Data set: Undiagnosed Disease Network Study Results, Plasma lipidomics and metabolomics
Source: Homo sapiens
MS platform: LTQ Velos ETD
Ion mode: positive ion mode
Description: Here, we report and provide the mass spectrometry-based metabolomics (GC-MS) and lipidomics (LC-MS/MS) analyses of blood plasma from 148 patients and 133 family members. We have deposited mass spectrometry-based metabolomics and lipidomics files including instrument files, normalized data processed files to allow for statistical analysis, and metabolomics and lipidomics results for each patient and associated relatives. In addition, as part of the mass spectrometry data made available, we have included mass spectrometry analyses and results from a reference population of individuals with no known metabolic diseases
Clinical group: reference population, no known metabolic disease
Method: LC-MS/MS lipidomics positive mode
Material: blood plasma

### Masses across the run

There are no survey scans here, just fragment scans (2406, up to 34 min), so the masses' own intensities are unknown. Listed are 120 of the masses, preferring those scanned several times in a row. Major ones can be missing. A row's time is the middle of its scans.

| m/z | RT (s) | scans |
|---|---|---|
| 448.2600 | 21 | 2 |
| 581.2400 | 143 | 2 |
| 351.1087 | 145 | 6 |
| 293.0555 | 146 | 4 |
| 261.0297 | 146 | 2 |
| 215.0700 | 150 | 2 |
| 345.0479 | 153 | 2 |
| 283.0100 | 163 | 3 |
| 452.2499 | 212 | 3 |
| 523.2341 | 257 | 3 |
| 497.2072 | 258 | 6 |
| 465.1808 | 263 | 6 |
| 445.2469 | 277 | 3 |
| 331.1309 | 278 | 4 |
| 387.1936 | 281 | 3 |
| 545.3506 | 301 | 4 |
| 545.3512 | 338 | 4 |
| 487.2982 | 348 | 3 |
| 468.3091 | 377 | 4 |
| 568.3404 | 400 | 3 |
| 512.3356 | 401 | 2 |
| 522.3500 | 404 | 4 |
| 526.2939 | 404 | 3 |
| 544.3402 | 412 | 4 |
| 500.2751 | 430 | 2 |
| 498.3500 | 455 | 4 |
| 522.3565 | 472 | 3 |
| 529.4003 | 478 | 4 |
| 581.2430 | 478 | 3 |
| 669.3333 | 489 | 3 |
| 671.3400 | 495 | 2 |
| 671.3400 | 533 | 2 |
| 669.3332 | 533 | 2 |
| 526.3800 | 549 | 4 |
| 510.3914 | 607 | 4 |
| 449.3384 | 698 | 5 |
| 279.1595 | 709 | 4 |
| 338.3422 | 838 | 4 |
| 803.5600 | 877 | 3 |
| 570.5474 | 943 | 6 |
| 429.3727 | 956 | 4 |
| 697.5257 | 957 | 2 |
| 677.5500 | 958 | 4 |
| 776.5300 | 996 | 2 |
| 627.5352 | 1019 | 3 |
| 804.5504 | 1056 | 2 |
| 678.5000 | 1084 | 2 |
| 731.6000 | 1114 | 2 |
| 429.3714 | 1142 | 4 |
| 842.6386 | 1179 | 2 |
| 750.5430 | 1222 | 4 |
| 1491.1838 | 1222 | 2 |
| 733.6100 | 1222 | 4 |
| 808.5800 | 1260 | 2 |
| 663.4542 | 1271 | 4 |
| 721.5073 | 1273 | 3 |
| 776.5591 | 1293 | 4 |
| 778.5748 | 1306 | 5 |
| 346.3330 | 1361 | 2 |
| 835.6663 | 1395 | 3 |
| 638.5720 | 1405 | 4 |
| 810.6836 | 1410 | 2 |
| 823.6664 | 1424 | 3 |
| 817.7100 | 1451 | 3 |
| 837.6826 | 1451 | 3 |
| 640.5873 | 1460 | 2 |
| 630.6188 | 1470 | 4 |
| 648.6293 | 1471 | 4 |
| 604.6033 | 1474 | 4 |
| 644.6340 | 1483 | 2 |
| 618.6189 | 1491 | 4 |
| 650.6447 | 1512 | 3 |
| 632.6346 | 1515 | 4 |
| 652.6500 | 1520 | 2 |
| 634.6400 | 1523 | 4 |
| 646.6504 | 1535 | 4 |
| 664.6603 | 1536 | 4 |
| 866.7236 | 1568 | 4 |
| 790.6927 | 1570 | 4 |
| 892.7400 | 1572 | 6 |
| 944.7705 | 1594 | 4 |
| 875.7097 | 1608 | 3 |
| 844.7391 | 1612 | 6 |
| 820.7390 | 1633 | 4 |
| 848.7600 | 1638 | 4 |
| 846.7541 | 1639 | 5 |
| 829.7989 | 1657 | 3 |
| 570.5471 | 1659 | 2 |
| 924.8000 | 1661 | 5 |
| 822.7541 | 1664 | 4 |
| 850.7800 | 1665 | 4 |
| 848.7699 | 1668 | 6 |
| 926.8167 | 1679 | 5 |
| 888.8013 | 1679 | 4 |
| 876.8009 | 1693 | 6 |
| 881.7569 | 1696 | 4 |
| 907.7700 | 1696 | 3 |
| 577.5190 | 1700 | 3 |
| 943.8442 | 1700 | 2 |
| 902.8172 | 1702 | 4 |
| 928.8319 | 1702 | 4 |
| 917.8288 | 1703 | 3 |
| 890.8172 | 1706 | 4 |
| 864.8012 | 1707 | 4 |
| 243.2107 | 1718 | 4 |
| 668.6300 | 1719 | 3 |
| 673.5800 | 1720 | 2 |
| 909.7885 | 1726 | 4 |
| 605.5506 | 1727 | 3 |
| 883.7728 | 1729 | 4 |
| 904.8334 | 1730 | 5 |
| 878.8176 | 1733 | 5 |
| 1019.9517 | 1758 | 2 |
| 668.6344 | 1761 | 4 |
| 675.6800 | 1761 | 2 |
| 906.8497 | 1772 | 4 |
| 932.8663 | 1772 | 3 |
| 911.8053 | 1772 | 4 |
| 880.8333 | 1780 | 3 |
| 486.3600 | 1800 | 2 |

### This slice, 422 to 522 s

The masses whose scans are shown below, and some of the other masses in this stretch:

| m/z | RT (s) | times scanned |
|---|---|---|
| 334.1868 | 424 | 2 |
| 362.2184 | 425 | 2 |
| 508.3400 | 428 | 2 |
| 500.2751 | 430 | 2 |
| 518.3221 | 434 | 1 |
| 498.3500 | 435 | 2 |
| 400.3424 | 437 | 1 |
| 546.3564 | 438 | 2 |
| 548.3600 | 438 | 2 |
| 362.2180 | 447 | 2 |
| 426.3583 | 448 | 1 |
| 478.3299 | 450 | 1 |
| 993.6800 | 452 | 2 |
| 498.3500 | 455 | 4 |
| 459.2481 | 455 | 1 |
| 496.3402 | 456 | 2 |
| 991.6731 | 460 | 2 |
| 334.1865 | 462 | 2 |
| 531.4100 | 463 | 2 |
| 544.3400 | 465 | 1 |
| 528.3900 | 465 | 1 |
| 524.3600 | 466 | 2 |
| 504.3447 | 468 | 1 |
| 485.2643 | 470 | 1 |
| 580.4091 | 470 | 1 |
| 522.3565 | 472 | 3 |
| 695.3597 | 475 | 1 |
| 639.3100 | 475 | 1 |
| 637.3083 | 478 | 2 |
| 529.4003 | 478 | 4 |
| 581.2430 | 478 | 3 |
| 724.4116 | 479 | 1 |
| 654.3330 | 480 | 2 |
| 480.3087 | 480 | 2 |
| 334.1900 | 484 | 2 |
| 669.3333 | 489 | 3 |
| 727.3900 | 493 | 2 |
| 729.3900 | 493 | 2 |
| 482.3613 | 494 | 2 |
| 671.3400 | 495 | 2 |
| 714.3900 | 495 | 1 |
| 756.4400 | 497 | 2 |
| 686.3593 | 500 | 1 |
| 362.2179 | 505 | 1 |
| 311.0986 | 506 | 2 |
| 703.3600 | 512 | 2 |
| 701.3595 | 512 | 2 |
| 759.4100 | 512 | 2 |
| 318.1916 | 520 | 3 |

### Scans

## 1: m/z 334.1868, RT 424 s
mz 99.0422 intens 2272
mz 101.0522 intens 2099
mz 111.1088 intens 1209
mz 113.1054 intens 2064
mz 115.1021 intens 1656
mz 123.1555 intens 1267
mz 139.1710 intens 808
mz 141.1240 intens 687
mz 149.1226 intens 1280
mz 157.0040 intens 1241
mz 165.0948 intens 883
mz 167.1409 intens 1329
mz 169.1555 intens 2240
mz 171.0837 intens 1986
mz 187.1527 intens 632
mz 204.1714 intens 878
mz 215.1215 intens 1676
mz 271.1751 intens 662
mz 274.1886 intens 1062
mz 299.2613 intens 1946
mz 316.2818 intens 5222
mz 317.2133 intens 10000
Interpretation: Tentative composition C15H28NO7+. This scan alone may not settle the call.

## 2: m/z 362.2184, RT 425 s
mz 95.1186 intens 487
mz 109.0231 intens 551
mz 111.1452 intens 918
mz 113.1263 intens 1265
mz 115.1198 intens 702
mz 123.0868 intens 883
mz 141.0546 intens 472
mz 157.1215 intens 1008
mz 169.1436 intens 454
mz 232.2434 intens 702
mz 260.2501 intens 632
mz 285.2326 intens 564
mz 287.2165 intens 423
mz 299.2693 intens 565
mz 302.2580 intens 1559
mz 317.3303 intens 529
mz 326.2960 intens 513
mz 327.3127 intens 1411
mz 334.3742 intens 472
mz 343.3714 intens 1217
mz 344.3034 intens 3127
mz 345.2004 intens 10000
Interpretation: Composition C17H32NO7+; not identified further. This scan alone may not settle the call.

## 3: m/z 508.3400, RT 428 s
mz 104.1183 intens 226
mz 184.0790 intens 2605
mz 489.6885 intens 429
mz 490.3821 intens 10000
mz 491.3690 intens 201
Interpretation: Tentative composition C25H51NO7P+. This scan alone may not settle the call. Some main peaks are unassigned, so the spectrum may be mixed.

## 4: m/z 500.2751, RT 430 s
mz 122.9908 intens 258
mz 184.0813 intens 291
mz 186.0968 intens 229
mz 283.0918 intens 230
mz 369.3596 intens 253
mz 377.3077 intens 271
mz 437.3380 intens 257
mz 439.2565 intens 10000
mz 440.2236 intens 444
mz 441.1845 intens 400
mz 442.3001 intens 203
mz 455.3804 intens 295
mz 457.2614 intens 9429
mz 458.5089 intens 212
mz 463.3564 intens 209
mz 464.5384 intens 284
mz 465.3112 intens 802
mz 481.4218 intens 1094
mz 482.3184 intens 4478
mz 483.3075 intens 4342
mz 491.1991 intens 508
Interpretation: Composition C23H44NNaO7P+; not identified further. This scan alone may not settle the call.

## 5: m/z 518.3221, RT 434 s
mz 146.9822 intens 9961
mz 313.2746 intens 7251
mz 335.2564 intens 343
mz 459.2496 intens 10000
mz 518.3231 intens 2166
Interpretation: A weak lead: LPC 16:0, C24H50NO7P, [M+Na]+.
Annotated peaks:
  146.9822 C2H5NaO4P+
  313.2746 C19H37O3+
  459.2496 C21H41NaO7P+ (loss of C3H9N)
  518.3231 C24H50NNaO7P+ precursor

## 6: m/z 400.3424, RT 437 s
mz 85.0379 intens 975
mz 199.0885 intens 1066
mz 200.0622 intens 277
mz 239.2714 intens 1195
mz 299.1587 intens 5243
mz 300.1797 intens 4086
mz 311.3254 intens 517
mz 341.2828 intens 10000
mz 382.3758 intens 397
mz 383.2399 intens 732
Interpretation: Composition C23H46NO4+; not identified further. This scan alone may not settle the call.

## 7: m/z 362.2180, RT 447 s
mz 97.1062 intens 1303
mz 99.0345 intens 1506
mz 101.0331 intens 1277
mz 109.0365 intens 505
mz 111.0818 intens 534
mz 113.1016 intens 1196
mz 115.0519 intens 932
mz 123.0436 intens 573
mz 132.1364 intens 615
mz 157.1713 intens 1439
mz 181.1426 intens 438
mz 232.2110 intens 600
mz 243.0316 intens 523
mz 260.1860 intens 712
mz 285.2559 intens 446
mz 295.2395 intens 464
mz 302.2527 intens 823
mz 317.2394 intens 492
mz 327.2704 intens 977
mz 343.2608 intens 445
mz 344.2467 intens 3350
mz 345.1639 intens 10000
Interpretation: Composition C17H32NO7+; not identified further. This scan alone may not settle the call. Some main peaks are unassigned, so the spectrum may be mixed.

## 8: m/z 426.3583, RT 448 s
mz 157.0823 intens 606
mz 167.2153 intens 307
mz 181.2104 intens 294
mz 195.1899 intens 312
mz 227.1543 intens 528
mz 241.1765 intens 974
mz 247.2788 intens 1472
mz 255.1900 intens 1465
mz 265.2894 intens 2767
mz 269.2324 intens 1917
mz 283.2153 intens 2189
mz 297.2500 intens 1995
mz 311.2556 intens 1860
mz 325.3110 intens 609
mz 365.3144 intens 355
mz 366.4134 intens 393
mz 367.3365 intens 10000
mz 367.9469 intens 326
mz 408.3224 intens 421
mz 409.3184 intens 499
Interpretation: Composition C25H48NO4+; not identified further. This scan alone may not settle the call.

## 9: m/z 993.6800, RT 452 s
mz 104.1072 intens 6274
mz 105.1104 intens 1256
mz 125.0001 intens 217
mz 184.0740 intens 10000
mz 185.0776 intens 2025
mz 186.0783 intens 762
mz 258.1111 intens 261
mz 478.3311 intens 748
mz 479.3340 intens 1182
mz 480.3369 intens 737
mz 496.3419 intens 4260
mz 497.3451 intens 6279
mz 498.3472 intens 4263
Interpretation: Tentative composition C48H101N2O14P2+. The selected precursor is its M+2 isotope peak.

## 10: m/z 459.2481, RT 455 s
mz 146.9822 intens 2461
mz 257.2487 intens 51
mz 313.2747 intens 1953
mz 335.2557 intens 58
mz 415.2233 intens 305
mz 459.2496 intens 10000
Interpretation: [M+Na]+ of C21H41O7P; a weak lead is C=COP(=O)(O)OCC(O)COC(=O)CCCCCCCCCCCCCCC or something close to it. Likely class: Glycerophospholipids.
Structure candidates for C21H41O7P [M+Na]+, most likely first:
  C=COP(=O)(O)OCC(O)COC(=O)CCCCCCCCCCCCCCC 25%
  CCCCCCCCCCCCCCCC(=O)OCC(O)COP1(=O)OCCO1 (in silico) 10%
  not listed 65%
Annotated peaks:
  146.9822 C2H5NaO4P+
  313.2747 C19H37O3+
  459.2496 C21H41NaO7P+ precursor

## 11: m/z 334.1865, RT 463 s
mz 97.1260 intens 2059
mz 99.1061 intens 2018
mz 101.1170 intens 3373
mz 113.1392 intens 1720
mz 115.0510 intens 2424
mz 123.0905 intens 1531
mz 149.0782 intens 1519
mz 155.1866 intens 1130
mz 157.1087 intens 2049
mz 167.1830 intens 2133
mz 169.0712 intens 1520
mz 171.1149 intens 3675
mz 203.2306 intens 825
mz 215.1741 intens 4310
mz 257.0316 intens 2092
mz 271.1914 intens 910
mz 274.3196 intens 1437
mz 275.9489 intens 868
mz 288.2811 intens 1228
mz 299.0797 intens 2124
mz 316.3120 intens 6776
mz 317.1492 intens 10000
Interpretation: Tentative composition C15H28NO7+. This scan alone may not settle the call.

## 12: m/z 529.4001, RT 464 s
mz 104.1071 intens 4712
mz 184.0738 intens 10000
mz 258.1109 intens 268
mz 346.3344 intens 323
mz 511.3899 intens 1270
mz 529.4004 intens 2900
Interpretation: Neutral losses: H2O to 511.3899. Formula candidates: C32H53N2O4+, score 0.86; C25H58N2O7P+, score 0.12. If right, neutral C32H52N2O4, [M+H]+. Assuming C32H53N2O4+: fragments: 511.3899 C32H51N2O3+, 104.1071 C5H14NO+.

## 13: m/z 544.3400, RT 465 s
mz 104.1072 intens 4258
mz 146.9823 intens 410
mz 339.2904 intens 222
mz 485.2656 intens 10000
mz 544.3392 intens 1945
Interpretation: Likely the lipid LPC 18:1 (C26H52NO7P, [M+Na]+). Another ion of the same compound would help confirm this.
Annotated peaks:
  104.1072 C5H14NO+
  146.9823 C2H5NaO4P+
  485.2656 C23H43NaO7P+ (loss of C3H9N)
  544.3392 C26H52NNaO7P+ precursor

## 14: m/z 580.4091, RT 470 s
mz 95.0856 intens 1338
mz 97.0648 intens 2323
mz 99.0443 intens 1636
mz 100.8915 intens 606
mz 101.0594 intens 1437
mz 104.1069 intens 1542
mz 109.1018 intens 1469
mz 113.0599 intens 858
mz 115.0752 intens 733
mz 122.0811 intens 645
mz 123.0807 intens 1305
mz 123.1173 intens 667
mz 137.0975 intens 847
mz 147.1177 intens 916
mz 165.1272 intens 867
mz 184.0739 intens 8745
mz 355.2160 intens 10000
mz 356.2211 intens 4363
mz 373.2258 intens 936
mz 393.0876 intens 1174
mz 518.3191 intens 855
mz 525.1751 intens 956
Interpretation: Tentative composition C28H59N3O7P+. This scan alone may not settle the call.
Annotated peaks:
  95.0856 C7H11+
  97.0648 C6H9O+
  99.0443 C5H7O2+
  101.0594 C5H9O2+
  104.1069 C5H14NO+
  109.1018 C8H13+
  113.0599 C6H9O2+
  115.0752 C6H11O2+
  122.0811 C4H12NO3+
  123.0807 C8H11O+
  123.1173 C9H15+
  147.1177 C11H15+
  165.1272 C11H17O+
  184.0739 C5H15NO4P+

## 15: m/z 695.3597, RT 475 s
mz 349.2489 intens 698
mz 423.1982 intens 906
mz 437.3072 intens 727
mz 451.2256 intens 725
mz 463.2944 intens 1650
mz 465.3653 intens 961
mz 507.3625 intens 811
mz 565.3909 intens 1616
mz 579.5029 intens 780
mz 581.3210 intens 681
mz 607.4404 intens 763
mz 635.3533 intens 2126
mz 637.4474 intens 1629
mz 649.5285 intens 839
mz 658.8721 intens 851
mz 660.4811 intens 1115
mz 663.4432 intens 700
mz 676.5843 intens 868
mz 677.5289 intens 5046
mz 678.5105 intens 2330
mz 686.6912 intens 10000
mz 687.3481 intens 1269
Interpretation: Tentative composition C35H57N2O8P2+. Another ion of the same compound would help confirm this.

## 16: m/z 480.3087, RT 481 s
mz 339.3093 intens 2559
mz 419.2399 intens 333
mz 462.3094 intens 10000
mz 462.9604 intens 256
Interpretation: Composition C23H47NO7P+; not identified further. This scan alone may not settle the call. Some main peaks are unassigned, so the spectrum may be mixed.

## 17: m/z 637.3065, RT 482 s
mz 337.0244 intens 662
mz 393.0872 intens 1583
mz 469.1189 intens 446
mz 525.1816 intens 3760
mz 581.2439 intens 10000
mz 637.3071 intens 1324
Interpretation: Tentative composition C33H51O8P2+. Another ion of the same compound would help confirm this.
Annotated peaks:
  337.0244 C11H15O8P2+
  393.0872 C15H23O8P2+
  469.1189 C21H27O8P2+
  525.1816 C25H35O8P2+
  581.2439 C29H43O8P2+ (loss of C4H8)
  637.3071 C33H51O8P2+ precursor

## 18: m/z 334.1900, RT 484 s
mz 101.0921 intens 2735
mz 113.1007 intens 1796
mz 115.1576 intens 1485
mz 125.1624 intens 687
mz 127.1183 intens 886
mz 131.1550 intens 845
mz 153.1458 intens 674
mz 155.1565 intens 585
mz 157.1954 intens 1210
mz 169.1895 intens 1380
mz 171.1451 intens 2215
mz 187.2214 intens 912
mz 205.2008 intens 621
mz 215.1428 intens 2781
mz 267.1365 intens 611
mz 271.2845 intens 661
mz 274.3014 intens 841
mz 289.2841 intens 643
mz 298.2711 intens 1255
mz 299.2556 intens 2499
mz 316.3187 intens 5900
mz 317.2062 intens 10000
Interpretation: Low-mass fragments fit 157.1954 C11H25+, 131.1550 C7H19N2+.

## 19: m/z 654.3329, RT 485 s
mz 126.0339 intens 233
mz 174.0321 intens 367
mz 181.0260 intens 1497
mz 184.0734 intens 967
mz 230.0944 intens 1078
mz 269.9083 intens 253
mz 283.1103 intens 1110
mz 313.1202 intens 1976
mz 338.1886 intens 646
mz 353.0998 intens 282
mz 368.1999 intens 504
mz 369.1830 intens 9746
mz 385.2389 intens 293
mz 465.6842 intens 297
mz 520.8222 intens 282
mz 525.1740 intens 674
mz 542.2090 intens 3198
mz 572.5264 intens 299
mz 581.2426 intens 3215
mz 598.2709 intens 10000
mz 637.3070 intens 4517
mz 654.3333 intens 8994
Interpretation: Tentative composition C33H54NO8P2+. This scan alone may not settle the call.
Annotated peaks:
  181.0260 C5H10O5P+
  184.0734 C5H15NO4P+
  230.0944 C10H17NO3P+
  283.1103 C14H20O4P+
  313.1202 C15H22O5P+
  338.1886 C18H29NO3P+
  368.1999 C19H31NO4P+
  369.1830 C19H30O5P+
  542.2090 C25H38NO8P2+
  581.2426 C29H43O8P2+ (loss of C4H11N)
  598.2709 C29H46NO8P2+ (loss of C4H8)
  637.3070 C33H51O8P2+ (loss of NH3)
  654.3333 C33H54NO8P2+ precursor

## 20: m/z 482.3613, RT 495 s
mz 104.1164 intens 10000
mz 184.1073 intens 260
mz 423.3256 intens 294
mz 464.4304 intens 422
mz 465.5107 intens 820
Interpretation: Composition C24H53NO6P+; not identified further. This scan alone may not settle the call. Some main peaks are unassigned, so the spectrum may be mixed.

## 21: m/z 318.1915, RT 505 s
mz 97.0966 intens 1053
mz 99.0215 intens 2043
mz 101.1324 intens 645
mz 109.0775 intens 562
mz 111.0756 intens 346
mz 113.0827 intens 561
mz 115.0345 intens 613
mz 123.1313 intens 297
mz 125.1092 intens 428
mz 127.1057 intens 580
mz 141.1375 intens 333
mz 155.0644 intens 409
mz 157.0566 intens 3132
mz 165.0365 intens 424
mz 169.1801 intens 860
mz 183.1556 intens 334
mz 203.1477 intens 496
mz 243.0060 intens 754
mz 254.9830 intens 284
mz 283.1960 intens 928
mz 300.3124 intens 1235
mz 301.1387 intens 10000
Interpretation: Tentative composition C15H28NO6+. This scan alone may not settle the call. Some main peaks are unassigned, so the spectrum may be mixed.

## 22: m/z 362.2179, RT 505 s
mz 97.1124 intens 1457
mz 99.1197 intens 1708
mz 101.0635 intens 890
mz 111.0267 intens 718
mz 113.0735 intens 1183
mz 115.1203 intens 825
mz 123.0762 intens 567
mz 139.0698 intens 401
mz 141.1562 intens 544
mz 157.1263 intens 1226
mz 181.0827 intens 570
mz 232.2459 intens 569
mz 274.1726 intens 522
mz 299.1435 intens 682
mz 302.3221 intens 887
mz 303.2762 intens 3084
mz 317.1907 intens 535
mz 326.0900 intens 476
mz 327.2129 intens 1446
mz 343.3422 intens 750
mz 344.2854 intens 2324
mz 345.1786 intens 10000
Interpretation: Composition C17H32NO7+; not identified further. This scan alone may not settle the call.

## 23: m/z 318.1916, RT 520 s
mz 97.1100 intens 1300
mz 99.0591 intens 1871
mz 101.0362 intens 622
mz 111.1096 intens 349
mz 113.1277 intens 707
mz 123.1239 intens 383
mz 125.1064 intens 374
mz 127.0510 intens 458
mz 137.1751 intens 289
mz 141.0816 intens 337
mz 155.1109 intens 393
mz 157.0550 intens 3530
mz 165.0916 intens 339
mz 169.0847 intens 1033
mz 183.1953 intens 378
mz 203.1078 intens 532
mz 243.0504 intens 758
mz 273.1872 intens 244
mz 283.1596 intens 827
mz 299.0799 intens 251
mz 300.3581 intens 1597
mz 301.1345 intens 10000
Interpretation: Composition C15H28NO6+; not identified further. This scan alone may not settle the call. Some main peaks are unassigned, so the spectrum may be mixed.

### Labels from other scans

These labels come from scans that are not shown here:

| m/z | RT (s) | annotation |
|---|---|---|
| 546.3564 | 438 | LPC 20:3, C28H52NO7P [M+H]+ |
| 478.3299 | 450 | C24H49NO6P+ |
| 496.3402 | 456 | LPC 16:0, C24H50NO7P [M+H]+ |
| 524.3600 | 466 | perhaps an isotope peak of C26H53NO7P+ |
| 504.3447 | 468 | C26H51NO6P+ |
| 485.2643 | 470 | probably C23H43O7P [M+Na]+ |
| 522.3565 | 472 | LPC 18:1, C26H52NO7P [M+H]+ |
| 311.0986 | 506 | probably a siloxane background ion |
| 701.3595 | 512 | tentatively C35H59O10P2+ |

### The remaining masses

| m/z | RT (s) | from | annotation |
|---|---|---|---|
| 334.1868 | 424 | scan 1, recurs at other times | tentatively C15H28NO7+ (perhaps background, or a peak's tail) |
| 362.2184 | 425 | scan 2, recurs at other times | probably C17H32NO7+ (perhaps background, or a peak's tail) |
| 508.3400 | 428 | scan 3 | tentatively C25H51NO7P+ (the spectrum may be mixed) |
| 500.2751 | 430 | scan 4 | probably C23H44NNaO7P+ |
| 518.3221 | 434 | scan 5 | tentatively LPC 16:0, C24H50NO7P [M+Na]+ |
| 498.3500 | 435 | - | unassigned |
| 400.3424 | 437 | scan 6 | probably C23H46NO4+ |
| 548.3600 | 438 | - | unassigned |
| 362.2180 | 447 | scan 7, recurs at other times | probably C17H32NO7+ (the spectrum may be mixed) (perhaps background, or a peak's tail) |
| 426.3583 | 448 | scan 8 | probably C25H48NO4+ |
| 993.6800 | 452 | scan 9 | perhaps an isotope peak of C48H101N2O14P2+ |
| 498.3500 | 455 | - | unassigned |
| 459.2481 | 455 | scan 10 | tentatively C=COP(=O)(O)OCC(O)COC(=O)CCCCCCCCCCCCCCC or an isomer, C21H41O7P [M+Na]+ |
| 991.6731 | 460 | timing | probably [2M+H]+ of the molecule that gives 496.3402 (LPC 16:0) |
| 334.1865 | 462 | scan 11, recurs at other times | tentatively C15H28NO7+ (perhaps background, or a peak's tail) |
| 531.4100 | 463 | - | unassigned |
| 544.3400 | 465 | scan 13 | likely LPC 18:1, C26H52NO7P [M+Na]+ |
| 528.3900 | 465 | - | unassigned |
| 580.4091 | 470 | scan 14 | tentatively C28H59N3O7P+ |
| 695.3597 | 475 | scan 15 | tentatively C35H57N2O8P2+ |
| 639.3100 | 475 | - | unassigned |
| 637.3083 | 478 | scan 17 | tentatively C33H51O8P2+ |
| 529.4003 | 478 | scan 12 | unassigned |
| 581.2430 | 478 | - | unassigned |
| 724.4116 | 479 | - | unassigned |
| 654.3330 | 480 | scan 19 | tentatively C33H54NO8P2+ |
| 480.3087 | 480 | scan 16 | probably C23H47NO7P+ (the spectrum may be mixed) |
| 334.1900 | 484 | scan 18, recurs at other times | unassigned (perhaps background, or a peak's tail) |
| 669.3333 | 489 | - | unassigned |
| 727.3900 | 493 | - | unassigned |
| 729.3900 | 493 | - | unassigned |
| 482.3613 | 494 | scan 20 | probably C24H53NO6P+ (the spectrum may be mixed) |
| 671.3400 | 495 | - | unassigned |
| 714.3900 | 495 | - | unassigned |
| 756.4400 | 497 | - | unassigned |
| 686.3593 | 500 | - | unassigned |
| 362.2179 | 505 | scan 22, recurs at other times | probably C17H32NO7+ (perhaps background, or a peak's tail) |
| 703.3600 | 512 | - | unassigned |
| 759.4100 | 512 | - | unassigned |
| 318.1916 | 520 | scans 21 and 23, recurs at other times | tentatively C15H28NO6+ (the spectrum may be mixed) (perhaps background, or a peak's tail) |

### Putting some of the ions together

- At 456 s, 2 masses probably come from one molecule, LPC 16:0 (C24H50NO7P): 496.3402 [M+H]+ and 991.6731 [2M+H]+.